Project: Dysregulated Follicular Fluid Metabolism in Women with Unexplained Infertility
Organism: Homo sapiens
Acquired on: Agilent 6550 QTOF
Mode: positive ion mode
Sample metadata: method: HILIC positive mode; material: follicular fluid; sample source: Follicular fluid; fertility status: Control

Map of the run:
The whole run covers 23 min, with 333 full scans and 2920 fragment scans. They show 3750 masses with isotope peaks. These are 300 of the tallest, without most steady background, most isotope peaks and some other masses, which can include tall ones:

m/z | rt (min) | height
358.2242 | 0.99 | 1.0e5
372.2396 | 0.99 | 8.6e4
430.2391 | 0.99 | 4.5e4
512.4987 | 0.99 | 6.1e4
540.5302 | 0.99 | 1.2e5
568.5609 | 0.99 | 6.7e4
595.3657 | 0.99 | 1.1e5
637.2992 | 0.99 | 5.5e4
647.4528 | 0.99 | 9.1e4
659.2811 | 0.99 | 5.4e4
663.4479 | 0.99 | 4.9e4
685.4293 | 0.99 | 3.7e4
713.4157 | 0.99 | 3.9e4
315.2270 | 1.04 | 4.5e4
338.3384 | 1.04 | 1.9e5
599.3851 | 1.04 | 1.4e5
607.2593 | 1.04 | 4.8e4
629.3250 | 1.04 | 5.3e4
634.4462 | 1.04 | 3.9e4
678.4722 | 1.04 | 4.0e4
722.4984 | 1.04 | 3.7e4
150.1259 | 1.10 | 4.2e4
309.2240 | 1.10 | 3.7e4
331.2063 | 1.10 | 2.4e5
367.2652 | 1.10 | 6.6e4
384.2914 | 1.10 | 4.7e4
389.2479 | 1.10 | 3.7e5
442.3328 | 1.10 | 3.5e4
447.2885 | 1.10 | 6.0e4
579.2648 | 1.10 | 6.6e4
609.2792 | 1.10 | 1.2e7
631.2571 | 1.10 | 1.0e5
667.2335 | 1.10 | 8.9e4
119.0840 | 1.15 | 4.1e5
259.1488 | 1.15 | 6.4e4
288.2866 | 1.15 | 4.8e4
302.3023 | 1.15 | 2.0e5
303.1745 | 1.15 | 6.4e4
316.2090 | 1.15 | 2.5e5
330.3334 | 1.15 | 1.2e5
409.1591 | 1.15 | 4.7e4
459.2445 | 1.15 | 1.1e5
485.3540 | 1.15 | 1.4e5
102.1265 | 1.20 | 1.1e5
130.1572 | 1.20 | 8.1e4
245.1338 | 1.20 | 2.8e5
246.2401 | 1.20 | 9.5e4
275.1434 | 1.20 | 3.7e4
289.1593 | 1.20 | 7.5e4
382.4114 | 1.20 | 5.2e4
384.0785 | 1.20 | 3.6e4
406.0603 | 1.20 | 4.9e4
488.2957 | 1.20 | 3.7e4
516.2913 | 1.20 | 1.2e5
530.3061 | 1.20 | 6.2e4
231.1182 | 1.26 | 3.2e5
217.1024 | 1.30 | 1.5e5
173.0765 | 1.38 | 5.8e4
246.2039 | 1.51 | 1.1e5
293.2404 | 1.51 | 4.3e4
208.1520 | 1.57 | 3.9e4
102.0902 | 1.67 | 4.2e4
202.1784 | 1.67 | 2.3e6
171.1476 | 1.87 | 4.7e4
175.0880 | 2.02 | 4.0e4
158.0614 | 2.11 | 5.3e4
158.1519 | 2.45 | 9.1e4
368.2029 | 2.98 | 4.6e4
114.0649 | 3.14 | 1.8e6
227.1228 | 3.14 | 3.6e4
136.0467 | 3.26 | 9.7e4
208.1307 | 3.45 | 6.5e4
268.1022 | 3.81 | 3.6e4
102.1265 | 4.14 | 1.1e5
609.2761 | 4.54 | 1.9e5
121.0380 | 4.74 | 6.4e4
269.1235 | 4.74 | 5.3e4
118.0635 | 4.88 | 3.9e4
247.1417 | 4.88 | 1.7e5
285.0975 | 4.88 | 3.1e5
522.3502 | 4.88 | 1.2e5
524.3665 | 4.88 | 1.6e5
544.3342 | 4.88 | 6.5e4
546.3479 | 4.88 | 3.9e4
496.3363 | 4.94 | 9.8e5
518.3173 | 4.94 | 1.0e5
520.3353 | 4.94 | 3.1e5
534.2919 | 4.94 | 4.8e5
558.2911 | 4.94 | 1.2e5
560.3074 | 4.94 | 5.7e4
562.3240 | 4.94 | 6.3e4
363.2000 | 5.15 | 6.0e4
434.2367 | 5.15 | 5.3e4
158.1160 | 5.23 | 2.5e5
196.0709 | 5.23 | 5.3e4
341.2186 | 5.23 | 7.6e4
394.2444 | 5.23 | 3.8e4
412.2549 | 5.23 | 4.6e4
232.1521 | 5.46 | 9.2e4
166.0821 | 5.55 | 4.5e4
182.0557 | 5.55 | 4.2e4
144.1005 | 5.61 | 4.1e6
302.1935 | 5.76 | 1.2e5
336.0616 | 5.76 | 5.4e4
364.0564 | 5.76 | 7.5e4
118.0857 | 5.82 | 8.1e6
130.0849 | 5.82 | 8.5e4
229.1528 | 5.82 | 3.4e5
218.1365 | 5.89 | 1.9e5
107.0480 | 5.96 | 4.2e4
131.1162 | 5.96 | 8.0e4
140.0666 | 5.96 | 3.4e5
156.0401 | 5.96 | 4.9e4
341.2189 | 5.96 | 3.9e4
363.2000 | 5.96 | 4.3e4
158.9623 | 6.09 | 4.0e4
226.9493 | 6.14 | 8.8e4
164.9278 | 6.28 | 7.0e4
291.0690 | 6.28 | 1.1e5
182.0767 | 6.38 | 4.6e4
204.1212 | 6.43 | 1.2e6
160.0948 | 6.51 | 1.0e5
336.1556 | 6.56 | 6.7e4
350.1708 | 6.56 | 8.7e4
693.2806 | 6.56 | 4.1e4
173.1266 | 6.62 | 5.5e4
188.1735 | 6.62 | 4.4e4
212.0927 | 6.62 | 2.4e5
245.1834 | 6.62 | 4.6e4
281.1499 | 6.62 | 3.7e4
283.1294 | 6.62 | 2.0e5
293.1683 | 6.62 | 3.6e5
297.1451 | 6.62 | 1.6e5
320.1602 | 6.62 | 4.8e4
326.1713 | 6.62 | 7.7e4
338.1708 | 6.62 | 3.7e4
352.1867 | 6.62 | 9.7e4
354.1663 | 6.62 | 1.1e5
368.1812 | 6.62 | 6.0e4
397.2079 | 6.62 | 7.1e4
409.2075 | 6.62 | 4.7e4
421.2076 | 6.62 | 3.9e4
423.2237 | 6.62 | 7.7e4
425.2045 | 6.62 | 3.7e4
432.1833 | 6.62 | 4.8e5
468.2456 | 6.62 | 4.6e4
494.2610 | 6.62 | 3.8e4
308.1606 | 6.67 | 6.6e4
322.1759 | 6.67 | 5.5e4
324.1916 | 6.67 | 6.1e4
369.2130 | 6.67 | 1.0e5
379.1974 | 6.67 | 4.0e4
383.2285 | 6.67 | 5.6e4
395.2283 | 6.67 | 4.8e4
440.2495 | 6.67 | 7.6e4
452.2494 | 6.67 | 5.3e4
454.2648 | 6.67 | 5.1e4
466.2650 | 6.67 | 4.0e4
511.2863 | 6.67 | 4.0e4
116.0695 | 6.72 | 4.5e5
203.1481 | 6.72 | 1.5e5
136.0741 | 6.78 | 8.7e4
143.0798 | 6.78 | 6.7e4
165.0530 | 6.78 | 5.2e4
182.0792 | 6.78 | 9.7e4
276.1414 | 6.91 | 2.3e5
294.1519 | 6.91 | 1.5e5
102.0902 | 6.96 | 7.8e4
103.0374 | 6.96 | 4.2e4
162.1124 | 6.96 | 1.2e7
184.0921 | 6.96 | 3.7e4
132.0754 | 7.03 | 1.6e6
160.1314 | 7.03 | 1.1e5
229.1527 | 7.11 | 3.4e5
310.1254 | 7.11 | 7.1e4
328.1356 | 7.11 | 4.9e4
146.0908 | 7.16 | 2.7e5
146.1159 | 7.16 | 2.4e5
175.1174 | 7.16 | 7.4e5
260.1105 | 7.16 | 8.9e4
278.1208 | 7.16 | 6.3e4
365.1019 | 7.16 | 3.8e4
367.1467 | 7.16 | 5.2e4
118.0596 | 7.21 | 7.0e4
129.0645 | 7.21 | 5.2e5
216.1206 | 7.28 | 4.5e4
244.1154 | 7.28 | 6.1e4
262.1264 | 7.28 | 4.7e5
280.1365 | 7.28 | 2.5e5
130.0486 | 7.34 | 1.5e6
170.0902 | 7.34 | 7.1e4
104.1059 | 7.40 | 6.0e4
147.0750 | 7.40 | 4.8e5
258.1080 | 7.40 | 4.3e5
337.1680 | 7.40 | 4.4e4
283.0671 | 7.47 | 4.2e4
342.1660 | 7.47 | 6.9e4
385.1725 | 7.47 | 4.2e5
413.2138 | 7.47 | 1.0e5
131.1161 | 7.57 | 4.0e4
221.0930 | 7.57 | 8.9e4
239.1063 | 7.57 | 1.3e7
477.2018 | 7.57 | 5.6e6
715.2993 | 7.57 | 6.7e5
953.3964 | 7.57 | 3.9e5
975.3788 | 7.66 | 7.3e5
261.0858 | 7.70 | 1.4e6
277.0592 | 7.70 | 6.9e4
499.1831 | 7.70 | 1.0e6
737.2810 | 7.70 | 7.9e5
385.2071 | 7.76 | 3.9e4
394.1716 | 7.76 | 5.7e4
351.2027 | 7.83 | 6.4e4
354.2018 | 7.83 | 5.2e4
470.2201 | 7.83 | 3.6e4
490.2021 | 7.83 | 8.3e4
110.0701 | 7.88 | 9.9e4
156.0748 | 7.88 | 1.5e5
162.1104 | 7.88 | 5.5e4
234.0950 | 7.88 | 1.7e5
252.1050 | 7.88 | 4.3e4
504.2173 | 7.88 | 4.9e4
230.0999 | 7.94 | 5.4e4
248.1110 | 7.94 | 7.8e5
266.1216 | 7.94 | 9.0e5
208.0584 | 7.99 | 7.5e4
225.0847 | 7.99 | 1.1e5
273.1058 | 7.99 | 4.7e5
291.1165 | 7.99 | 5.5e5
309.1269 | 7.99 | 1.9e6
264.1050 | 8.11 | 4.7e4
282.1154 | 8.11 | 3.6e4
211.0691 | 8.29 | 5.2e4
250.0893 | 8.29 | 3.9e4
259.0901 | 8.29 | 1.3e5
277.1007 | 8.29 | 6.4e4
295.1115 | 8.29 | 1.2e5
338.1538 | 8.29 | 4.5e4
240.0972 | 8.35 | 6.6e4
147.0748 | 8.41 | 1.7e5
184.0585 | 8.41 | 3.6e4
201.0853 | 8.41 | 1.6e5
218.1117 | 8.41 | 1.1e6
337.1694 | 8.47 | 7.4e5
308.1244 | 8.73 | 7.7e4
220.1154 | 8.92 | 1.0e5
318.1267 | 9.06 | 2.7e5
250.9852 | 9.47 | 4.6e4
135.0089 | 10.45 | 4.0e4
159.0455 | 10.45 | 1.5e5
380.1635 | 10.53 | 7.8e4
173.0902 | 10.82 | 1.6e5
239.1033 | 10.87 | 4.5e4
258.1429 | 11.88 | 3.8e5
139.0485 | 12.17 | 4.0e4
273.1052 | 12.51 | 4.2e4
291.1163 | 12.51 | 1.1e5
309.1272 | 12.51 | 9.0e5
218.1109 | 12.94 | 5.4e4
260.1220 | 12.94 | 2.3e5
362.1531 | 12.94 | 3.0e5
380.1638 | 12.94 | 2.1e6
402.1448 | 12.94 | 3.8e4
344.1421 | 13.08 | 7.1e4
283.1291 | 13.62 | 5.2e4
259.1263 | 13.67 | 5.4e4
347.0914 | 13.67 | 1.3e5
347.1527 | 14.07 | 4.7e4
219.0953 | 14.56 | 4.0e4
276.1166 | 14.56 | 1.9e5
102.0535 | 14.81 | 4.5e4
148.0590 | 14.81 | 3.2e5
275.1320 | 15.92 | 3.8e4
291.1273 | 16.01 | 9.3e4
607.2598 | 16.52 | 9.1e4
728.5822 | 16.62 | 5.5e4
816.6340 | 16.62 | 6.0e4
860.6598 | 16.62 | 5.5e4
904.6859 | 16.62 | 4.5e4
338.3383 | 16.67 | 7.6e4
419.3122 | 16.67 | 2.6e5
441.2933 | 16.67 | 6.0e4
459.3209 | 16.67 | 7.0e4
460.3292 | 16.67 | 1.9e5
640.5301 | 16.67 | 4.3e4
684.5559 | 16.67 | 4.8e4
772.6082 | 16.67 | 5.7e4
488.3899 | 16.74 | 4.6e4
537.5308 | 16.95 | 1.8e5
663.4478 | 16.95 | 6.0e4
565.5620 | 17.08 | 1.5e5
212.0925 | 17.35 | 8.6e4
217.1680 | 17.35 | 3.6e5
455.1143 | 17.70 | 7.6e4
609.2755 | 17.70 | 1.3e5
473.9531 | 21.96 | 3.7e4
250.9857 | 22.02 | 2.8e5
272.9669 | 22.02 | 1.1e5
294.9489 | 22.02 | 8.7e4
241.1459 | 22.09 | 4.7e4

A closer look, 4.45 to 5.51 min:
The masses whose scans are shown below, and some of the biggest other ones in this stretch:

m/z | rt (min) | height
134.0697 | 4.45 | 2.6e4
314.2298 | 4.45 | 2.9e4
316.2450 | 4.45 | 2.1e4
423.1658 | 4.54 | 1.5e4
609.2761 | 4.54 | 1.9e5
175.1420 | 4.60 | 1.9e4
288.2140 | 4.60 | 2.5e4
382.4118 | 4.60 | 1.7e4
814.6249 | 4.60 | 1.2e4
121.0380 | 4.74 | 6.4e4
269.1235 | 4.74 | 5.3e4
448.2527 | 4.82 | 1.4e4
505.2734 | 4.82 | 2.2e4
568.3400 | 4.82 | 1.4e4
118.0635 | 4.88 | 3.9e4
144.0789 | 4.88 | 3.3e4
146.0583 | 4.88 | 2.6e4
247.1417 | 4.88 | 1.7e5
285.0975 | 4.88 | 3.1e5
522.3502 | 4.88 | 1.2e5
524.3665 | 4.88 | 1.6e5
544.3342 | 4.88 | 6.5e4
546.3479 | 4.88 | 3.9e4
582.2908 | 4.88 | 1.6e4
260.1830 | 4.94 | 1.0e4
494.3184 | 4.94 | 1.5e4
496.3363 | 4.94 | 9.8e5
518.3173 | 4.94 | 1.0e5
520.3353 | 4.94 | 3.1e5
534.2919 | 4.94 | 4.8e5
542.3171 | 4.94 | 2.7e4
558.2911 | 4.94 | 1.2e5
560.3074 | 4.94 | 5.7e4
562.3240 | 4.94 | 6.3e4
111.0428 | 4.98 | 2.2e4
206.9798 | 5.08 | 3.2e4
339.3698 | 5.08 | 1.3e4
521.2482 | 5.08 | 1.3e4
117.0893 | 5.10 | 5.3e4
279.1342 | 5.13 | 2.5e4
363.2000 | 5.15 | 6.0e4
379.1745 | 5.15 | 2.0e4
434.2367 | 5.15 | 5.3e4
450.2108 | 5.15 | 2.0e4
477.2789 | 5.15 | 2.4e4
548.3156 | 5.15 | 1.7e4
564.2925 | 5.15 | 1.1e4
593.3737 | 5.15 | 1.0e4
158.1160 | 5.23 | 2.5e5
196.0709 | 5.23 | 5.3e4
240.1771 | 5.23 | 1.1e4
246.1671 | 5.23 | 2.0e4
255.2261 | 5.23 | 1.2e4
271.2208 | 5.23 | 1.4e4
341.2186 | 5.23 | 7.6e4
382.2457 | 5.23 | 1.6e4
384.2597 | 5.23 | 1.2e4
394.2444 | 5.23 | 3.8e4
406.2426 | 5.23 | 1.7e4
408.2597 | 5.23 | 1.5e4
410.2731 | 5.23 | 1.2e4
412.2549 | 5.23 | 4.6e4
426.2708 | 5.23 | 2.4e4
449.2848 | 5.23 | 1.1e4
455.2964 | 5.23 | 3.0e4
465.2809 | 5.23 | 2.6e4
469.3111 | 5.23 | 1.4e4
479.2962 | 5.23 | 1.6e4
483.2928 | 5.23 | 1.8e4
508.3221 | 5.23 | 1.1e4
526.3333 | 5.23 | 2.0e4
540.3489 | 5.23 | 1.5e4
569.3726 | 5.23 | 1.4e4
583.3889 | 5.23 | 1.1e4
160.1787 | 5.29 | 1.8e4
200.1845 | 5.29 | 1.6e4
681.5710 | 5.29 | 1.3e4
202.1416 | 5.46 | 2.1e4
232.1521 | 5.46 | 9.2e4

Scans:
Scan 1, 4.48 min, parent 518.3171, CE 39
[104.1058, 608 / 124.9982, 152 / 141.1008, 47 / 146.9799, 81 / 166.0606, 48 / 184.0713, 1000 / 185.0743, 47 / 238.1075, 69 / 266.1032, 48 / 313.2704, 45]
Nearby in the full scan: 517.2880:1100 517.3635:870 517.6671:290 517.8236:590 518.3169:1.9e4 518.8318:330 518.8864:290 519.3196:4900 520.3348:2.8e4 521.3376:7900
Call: Composition C24H50NNaO7P+; not identified further. Confidence 0.98. Likely class: Glycerophospholipids. This scan alone may not settle the call.
Peak assignments: 104.1058 C5H14NO+; 146.9799 C2H5NaO4P+; 313.2704 C19H37O3+

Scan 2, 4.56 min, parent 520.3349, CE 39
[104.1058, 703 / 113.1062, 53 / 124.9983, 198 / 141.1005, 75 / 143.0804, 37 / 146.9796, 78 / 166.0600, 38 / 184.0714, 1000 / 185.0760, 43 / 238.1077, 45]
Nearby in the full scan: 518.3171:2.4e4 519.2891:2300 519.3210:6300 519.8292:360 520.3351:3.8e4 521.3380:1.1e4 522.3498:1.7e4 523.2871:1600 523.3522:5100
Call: Likely formula C26H50NO7P ([M+H]+, ion C26H51NO7P+). Confidence 0.92. Likely class: Glycerophospholipids.
Peak assignments: 104.1058 C5H14NO+; 124.9983 C2H6O4P+; 184.0714 C5H15NO4P+

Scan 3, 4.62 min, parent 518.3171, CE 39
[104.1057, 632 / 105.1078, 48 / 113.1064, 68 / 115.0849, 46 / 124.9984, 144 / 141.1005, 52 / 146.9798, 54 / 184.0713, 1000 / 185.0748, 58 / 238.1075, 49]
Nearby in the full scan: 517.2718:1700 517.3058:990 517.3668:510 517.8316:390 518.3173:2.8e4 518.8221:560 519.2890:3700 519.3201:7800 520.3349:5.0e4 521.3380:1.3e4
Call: Composition C24H50NNaO7P+; not identified further. Confidence 0.98. Likely class: Glycerophospholipids. This scan alone may not settle the call.
Peak assignments: 104.1057 C5H14NO+; 146.9798 C2H5NaO4P+

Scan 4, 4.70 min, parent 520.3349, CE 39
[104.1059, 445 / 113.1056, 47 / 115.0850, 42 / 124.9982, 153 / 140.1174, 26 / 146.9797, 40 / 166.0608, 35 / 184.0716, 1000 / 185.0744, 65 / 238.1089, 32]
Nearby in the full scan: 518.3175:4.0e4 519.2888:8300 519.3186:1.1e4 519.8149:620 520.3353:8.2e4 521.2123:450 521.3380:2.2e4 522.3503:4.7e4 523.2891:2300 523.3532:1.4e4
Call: Likely formula C26H50NO7P ([M+H]+, ion C26H51NO7P+). Confidence 0.95.
Peak assignments: 104.1059 C5H14NO+; 124.9982 C2H6O4P+; 184.0716 C5H15NO4P+

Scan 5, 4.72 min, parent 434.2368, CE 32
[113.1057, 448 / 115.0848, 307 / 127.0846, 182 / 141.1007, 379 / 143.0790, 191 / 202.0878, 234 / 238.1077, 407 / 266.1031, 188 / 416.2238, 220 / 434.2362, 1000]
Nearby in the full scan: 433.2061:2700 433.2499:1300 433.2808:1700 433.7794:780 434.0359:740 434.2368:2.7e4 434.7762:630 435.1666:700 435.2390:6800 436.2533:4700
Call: By mass alone: 115.0848 C5H11N2O+, 113.1057 C6H13N2+. No formula scored well. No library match.

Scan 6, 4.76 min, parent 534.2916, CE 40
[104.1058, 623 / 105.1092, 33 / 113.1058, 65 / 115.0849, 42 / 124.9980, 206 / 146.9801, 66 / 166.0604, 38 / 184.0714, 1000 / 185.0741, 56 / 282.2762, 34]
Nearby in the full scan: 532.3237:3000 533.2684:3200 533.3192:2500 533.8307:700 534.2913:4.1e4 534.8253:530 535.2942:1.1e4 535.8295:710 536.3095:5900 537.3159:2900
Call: This mass peaks at the same time as that of scan 1, and the two masses fit one molecule, C24H50NO7P, as [M+Na]+ there and [M+K]+ here. Tentatively the lipid LPC 16:0 (C24H50NO7P, [M+K]+). Confidence 0.54.
Peak assignments: 104.1058 C5H14NO+

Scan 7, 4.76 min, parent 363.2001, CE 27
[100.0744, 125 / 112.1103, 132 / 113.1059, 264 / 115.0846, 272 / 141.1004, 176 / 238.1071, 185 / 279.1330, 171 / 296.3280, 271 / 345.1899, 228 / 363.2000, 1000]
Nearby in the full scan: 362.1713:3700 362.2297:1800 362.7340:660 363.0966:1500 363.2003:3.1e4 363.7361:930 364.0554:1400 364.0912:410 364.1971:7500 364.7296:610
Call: Neutral losses: H2O to 345.1899. By mass alone: 113.1059 C6H13N2+, 112.1103 C7H14N+. No formula scored well. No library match.

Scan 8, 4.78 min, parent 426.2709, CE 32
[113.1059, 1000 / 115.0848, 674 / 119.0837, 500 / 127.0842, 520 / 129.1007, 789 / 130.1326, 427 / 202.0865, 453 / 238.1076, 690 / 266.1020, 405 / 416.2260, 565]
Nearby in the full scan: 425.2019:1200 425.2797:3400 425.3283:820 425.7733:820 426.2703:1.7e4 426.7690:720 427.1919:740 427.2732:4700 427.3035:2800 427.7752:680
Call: By mass alone: 130.1326 C6H16N3+, 119.0837 C9H11+, 115.0848 C5H11N2O+, 113.1059 C6H13N2+. No formula scored well. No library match.

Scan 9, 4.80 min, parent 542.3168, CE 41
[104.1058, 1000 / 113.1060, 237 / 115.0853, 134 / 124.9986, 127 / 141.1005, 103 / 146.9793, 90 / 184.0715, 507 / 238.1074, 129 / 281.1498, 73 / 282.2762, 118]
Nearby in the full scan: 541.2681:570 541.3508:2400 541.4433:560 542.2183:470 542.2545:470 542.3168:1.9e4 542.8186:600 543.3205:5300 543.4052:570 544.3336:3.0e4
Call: This mass peaks at the same time as that of scan 2, and together they fit one molecule, C26H50NO7P, as [M+H]+ there and [M+Na]+ here. Tentatively the lipid LPC 18:2 (C26H50NO7P, [M+Na]+). This ion alone may not settle the call. Confidence 0.59.
Peak assignments: 104.1058 C5H14NO+; 282.2762 C18H36NO+

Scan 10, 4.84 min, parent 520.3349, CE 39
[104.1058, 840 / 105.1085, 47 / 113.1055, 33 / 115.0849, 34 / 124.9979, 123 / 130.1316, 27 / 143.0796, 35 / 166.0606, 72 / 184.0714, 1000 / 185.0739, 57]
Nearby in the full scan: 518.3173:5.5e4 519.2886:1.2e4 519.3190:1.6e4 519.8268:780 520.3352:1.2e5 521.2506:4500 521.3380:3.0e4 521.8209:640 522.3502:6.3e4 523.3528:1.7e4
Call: Comes out with scan 9, and together they fit one molecule, C26H50NO7P, as [M+Na]+ there and [M+H]+ here. So this ion is probably C26H51NO7P+.
Peak assignments: 104.1058 C5H14NO+; 124.9979 C2H6O4P+; 166.0606 C5H13NO3P+; 184.0714 C5H15NO4P+

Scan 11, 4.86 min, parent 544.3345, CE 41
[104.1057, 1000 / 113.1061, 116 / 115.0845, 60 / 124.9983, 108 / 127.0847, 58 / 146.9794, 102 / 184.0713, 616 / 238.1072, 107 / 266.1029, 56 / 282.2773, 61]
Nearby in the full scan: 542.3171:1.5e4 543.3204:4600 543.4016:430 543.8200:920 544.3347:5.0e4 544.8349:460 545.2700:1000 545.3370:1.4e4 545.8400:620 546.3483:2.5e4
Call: Lipid LPC 18:1 (C26H52NO7P, [M+Na]+); chains and positions are not fixed. This ion alone may not settle the call. Confidence 0.93.
Peak assignments: 104.1057 C5H14NO+; 282.2773 C18H36NO+

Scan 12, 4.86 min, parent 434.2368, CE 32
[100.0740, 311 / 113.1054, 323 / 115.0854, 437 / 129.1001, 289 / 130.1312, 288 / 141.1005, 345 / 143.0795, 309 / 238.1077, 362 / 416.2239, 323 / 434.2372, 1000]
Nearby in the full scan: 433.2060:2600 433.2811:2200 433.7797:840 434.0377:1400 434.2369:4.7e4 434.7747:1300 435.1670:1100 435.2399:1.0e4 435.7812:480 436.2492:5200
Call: By mass alone: 143.0795 C6H11N2O2+, 115.0854 C5H11N2O+. No formula scored well. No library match.

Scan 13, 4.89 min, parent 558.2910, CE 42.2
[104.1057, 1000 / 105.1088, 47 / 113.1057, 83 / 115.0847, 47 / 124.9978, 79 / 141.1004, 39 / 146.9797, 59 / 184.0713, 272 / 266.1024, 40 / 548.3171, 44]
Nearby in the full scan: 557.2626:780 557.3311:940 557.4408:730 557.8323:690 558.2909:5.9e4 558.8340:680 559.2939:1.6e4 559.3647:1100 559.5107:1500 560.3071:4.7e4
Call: Comes out with scan 9, and the two masses fit one molecule, C26H50NO7P, as [M+Na]+ there and [M+K]+ here. The ion is then C26H50KNO7P+.
Peak assignments: 104.1057 C5H14NO+; 124.9978 C2H6O4P+

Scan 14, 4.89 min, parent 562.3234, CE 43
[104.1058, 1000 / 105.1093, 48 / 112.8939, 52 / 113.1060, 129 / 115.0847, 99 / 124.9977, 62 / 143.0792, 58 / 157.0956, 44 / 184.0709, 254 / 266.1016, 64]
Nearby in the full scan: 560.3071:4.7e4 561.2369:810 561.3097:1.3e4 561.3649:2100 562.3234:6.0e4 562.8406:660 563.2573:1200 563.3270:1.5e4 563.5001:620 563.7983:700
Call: Probably LPC 18:0, C26H54NO7P, as [M+K]+. This ion alone may not settle the call. Confidence 0.82.
Peak assignments: 104.1058 C5H14NO+

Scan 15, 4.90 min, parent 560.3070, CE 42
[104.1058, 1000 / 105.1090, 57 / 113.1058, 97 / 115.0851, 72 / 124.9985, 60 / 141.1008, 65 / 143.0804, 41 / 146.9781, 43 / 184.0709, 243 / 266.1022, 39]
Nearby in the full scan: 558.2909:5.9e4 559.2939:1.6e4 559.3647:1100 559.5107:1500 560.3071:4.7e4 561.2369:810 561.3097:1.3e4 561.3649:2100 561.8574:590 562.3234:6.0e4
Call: Comes out with scan 11, and together they fit one molecule, C26H52NO7P, as [M+Na]+ there and [M+K]+ here. Probably LPC 18:1, C26H52NO7P, as [M+K]+. This ion alone may not settle the call. Confidence 0.77.
Peak assignments: 104.1058 C5H14NO+

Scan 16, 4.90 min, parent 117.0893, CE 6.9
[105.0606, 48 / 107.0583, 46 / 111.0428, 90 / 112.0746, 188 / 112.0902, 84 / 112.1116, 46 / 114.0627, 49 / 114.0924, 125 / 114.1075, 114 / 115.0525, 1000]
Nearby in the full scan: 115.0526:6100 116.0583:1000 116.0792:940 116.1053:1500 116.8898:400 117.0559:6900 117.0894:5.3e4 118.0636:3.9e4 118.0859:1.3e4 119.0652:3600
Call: Tentative composition C6H13O2+. May be an in-source fragment. Much of the strong signal is not assigned to this ion.

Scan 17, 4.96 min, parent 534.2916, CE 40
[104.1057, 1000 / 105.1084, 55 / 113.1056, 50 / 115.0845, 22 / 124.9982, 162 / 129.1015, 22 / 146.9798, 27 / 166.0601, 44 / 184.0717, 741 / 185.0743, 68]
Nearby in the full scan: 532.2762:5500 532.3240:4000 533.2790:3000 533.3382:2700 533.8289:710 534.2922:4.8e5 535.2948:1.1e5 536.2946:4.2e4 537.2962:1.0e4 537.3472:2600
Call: This mass peaks at the same time as that of scan 1, and the two masses fit one molecule, C24H50NO7P, as [M+Na]+ there and [M+K]+ here. Tentatively the lipid LPC 16:0 (C24H50NO7P, [M+K]+). Confidence 0.54.
Peak assignments: 104.1057 C5H14NO+

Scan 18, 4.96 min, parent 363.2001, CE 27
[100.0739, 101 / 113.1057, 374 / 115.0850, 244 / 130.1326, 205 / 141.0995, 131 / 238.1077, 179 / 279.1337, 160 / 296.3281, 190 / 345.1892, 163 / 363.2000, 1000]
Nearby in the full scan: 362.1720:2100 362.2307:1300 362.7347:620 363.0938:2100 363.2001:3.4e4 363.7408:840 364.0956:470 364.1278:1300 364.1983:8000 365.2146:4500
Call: Neutral losses: H2O to 345.1892. By mass alone: 130.1326 C6H16N3+, 115.0850 C5H11N2O+, 113.1057 C6H13N2+. No formula scored well. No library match.

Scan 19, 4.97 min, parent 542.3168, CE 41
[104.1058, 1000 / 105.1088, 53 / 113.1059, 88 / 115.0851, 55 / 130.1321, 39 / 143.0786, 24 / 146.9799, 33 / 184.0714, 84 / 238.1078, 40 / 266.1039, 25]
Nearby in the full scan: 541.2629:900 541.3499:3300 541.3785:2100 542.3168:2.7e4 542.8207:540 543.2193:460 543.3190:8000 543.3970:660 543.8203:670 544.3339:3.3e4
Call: This mass peaks at the same time as that of scan 2, and the two masses fit one molecule, C26H50NO7P, as [M+H]+ there and [M+Na]+ here. Tentatively the lipid LPC 18:2 (C26H50NO7P, [M+Na]+). This ion alone may not settle the call. Confidence 0.57.
Peak assignments: 104.1058 C5H14NO+

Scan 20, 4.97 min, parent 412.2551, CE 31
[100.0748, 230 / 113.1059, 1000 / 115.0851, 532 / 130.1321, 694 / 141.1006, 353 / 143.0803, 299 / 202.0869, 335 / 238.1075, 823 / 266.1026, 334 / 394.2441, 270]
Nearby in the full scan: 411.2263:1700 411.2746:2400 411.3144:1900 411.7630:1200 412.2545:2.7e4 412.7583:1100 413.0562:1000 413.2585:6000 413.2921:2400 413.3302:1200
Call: Neutral losses: H2O to 394.2441. By mass alone: 143.0803 C6H11N2O2+, 130.1321 C6H16N3+, 115.0851 C5H11N2O+, 113.1059 C6H13N2+. No formula scored well. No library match.

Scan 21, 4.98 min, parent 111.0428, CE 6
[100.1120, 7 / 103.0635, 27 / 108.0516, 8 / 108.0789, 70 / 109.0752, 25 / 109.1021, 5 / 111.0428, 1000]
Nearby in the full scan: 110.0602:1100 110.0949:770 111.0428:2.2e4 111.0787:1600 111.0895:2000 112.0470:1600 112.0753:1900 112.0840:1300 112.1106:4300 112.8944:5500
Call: Tentative composition C6H7O2+. May be an in-source fragment.

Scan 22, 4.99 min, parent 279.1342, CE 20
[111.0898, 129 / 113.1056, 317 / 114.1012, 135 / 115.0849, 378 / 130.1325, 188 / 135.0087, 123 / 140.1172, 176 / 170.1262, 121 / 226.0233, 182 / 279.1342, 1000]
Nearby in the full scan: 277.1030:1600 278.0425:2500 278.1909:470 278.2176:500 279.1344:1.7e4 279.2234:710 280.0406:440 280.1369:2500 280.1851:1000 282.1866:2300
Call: By mass alone: 115.0849 C5H11N2O+, 114.1012 C5H12N3+, 113.1056 C6H13N2+, 111.0898 C6H11N2+. No formula scored well. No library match.

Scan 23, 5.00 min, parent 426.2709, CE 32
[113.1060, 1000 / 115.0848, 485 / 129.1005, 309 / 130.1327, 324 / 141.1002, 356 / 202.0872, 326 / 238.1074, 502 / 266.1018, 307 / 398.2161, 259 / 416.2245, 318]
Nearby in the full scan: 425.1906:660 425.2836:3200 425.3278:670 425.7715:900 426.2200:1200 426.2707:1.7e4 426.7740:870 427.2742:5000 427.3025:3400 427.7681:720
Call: By mass alone: 130.1327 C6H16N3+, 115.0848 C5H11N2O+, 113.1060 C6H13N2+. No formula scored well. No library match.

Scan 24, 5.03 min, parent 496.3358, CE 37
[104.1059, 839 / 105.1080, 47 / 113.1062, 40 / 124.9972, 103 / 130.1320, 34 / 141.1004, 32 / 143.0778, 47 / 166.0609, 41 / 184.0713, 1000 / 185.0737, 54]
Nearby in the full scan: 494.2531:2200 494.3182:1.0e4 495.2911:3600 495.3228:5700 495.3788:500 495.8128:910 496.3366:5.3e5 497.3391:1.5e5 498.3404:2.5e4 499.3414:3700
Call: This mass peaks at the same time as that of scan 6, and together they fit one molecule, C24H50NO7P, as [M+K]+ there and [M+H]+ here. Fragments are those of a lysophosphatidylcholine. Mass fits LPC 16:0, C24H50NO7P, as [M+H]+. Branching and the place of the chain on the backbone are not determined.
Peak assignments: 104.1059 C5H14NO+; 166.0609 C5H13NO3P+; 184.0713 C5H15NO4P+

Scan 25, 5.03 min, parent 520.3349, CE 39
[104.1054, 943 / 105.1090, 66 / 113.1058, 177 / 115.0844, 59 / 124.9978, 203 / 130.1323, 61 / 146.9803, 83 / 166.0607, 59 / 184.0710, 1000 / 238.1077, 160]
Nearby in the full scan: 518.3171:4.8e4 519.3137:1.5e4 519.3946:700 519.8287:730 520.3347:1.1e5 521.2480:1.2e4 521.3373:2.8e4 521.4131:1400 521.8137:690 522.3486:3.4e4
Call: This mass peaks at the same time as that of scan 9, and the two masses fit one molecule, C26H50NO7P, as [M+Na]+ there and [M+H]+ here. Tentatively the lipid LPC 18:2 (C26H50NO7P, [M+H]+). This scan alone may not settle the call. Confidence 0.57.
Peak assignments: 104.1054 C5H14NO+; 166.0607 C5H13NO3P+; 184.0710 C5H15NO4P+

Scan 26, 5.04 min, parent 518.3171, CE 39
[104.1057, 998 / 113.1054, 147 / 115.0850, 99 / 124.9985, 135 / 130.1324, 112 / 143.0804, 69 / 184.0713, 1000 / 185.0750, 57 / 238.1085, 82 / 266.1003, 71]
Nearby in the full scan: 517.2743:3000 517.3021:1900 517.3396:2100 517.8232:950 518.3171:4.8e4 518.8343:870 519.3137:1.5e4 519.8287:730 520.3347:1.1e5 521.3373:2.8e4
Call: Appears at about the same time as scan 24, and the two masses fit one molecule, C24H50NO7P, as [M+H]+ there and [M+Na]+ here. The ion is then C24H50NNaO7P+.
Peak assignments: 104.1057 C5H14NO+

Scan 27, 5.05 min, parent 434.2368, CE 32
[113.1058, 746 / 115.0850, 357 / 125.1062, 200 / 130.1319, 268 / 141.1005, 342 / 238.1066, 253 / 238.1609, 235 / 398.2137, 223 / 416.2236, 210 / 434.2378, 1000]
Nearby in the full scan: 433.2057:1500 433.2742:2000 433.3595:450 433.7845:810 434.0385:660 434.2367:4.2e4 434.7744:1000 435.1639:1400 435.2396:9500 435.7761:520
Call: Neutral losses: 2 H2O to 398.2137. By mass alone: 130.1319 C6H16N3+, 125.1062 C7H13N2+, 115.0850 C5H11N2O+, 113.1058 C6H13N2+. No formula scored well. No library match.

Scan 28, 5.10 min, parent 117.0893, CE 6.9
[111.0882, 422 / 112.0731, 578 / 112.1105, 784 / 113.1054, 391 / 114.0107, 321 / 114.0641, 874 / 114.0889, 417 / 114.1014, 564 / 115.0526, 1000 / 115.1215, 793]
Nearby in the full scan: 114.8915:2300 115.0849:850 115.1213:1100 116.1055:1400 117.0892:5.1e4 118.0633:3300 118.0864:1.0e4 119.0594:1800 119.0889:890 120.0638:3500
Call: No formula scored well. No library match.

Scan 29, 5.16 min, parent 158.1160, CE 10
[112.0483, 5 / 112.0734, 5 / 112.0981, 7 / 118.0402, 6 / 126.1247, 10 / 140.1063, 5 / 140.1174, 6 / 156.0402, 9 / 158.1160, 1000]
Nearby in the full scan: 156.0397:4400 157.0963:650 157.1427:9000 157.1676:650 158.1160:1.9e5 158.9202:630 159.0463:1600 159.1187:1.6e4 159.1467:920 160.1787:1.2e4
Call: Tentative composition C8H16NO2+.

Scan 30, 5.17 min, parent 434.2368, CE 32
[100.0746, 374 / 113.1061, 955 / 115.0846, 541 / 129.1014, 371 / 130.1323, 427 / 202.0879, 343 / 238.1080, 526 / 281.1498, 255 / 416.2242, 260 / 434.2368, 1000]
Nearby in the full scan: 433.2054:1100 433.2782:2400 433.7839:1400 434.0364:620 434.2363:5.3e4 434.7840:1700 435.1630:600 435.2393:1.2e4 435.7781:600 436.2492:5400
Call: Neutral losses: H2O to 416.2242. By mass alone: 130.1323 C6H16N3+, 129.1014 C6H13N2O+, 113.1061 C6H13N2+. No formula scored well. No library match.

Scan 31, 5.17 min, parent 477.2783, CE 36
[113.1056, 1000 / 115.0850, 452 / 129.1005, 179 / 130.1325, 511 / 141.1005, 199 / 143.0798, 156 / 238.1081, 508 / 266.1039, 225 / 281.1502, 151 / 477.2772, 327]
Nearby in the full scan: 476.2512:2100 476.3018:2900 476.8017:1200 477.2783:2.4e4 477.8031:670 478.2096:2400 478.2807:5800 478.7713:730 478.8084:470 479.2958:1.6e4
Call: By mass alone: 143.0798 C6H11N2O2+, 130.1325 C6H16N3+, 115.0850 C5H11N2O+, 113.1056 C6H13N2+. No formula scored well. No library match.

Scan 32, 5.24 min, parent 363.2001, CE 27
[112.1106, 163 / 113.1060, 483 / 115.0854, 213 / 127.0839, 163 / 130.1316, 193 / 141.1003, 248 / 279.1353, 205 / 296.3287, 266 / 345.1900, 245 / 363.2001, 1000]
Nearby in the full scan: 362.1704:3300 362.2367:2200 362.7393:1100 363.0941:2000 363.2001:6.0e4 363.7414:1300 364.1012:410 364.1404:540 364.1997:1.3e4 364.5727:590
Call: Neutral losses: H2O to 345.1900. By mass alone: 115.0854 C5H11N2O+, 113.1060 C6H13N2+, 112.1106 C7H14N+. No formula scored well. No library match.

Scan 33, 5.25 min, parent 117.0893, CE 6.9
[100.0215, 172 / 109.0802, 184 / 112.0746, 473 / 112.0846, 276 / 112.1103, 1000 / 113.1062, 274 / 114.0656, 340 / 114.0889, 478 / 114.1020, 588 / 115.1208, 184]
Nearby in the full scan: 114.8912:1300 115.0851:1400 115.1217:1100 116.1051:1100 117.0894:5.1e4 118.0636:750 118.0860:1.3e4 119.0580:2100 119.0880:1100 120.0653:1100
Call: No formula scored well. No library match.

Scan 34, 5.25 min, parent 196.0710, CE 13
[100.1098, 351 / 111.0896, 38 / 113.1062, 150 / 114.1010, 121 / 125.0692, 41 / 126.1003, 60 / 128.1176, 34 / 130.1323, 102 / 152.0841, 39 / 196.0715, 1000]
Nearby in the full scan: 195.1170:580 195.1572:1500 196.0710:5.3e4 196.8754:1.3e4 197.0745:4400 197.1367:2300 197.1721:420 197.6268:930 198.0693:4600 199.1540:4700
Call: Tentative composition C8H15KNO2+. This ion alone may not settle the call.

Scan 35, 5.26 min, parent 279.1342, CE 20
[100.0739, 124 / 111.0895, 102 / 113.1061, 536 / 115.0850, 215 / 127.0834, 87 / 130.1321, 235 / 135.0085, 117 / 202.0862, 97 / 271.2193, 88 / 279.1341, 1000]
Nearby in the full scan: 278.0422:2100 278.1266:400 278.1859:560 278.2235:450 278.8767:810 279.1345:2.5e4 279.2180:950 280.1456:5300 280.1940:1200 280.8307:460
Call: By mass alone: 115.0850 C5H11N2O+, 113.1061 C6H13N2+. No formula scored well. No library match.

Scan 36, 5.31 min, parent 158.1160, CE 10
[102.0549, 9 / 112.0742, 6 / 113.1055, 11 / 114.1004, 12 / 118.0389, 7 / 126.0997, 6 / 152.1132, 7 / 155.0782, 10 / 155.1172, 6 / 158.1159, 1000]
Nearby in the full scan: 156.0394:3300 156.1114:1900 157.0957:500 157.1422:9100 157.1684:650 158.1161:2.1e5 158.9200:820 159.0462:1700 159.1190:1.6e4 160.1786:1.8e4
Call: Composition C8H16NO2+; not identified further. This scan alone may not settle the call.

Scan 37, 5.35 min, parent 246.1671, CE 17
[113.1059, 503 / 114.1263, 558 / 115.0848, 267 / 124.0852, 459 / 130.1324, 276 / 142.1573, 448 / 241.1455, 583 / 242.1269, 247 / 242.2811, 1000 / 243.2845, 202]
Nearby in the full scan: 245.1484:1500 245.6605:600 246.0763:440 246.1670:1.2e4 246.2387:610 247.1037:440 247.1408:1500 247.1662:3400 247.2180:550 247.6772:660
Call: Neutral losses: C5H8O4 to 114.1263. By mass alone: 142.1573 C9H20N+, 130.1324 C6H16N3+, 124.0852 C6H10N3+, 114.1263 C7H16N+, 113.1059 C6H13N2+. No formula scored well. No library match.

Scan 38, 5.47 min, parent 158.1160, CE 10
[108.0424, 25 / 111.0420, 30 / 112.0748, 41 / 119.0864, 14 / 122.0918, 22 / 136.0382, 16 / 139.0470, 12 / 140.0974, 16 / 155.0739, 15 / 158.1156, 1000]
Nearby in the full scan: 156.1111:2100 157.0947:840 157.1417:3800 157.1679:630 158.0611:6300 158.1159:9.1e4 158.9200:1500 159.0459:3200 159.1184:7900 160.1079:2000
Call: Tentative composition C8H16NO2+.

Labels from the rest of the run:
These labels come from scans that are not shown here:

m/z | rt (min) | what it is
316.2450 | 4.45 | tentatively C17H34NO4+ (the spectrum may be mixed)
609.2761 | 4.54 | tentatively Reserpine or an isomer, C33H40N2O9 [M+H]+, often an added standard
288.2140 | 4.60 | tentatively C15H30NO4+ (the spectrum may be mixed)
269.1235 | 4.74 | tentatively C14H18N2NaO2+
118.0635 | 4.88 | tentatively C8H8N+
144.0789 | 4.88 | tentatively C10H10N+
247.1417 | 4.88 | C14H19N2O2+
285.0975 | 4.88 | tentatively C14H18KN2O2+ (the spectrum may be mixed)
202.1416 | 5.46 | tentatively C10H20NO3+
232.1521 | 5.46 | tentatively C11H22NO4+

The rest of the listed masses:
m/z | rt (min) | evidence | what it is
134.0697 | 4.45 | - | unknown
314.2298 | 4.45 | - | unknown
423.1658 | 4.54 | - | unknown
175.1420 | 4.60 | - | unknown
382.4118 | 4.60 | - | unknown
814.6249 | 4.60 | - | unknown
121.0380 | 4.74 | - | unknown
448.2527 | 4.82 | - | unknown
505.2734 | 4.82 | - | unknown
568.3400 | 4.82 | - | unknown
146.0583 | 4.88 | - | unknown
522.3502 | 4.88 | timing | probably [M+H]+ of the molecule that gives 544.3342 (likely LPC 18:1)
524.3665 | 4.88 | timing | probably [M+H]+ of the molecule that gives 562.3240 (likely LPC 18:0)
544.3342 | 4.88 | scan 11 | likely LPC 18:1, C26H52NO7P [M+Na]+
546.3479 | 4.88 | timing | probably [M+Na]+ of the molecule that gives 562.3240 (likely LPC 18:0)
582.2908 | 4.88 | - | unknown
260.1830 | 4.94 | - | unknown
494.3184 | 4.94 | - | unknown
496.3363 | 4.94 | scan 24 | LPC 16:0, C24H50NO7P [M+H]+
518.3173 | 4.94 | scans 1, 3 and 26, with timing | probably [M+Na]+ of the molecule that gives 496.3363 (LPC 16:0)
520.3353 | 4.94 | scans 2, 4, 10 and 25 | tentatively LPC 18:2, C26H50NO7P [M+H]+
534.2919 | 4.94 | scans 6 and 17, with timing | probably [M+K]+ of the molecule that gives 496.3363 (LPC 16:0)
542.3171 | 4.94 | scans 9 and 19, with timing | probably [M+Na]+ of the molecule that gives 520.3353 (tentatively LPC 18:2)
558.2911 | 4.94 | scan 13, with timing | probably [M+K]+ of the molecule that gives 520.3353 (tentatively LPC 18:2)
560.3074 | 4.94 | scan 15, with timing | probably [M+K]+ of the molecule that gives 544.3342 (likely LPC 18:1)
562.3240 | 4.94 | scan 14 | likely LPC 18:0, C26H54NO7P [M+K]+
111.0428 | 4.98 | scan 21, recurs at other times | tentatively C6H7O2+ (perhaps background, or a peak's tail)
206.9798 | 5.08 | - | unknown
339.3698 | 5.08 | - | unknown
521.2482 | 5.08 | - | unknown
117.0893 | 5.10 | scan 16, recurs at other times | tentatively C6H13O2+ (the spectrum may be mixed) (perhaps background, or a peak's tail)
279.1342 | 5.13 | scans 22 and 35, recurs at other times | unknown (perhaps background, or a peak's tail)
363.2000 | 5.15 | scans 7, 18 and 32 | unknown
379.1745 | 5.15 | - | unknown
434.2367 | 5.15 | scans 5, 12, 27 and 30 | unknown
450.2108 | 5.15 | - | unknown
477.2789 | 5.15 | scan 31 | unknown
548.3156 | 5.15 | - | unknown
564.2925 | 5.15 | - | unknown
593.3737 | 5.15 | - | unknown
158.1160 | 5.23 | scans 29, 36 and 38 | tentatively C8H16NO2+
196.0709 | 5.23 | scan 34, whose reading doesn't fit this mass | unknown
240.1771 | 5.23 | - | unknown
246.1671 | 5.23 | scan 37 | unknown
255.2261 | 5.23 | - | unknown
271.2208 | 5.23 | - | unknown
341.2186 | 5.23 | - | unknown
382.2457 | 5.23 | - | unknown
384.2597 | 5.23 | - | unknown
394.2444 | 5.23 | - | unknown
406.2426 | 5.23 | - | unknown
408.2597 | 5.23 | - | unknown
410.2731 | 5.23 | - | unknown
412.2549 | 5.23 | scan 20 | unknown
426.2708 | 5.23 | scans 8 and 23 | unknown
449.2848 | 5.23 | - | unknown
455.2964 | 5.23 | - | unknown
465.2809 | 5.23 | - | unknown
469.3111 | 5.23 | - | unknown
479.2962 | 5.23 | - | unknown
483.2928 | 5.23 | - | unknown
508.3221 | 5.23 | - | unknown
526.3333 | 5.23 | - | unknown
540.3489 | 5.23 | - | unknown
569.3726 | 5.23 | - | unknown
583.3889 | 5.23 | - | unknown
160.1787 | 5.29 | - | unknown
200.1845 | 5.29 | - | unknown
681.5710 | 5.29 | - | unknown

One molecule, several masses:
- At 4.88 min, 3 masses probably come from one molecule, likely LPC 18:1 (C26H52NO7P): 544.3342 [M+Na]+, 522.3502 [M+H]+ and 560.3074 [M+K]+.
- At 4.94 min, 3 masses probably come from one molecule, LPC 16:0 (C24H50NO7P): 496.3363 [M+H]+, 518.3173 [M+Na]+ and 534.2919 [M+K]+.
- At 4.94 min, 3 masses probably come from one molecule, likely LPC 18:0 (C26H54NO7P): 562.3240 [M+K]+, 524.3665 [M+H]+ and 546.3479 [M+Na]+.
- At 4.94 min, 3 masses probably come from one molecule, tentatively LPC 18:2 (C26H50NO7P): 520.3353 [M+H]+, 542.3171 [M+Na]+ and 558.2911 [M+K]+.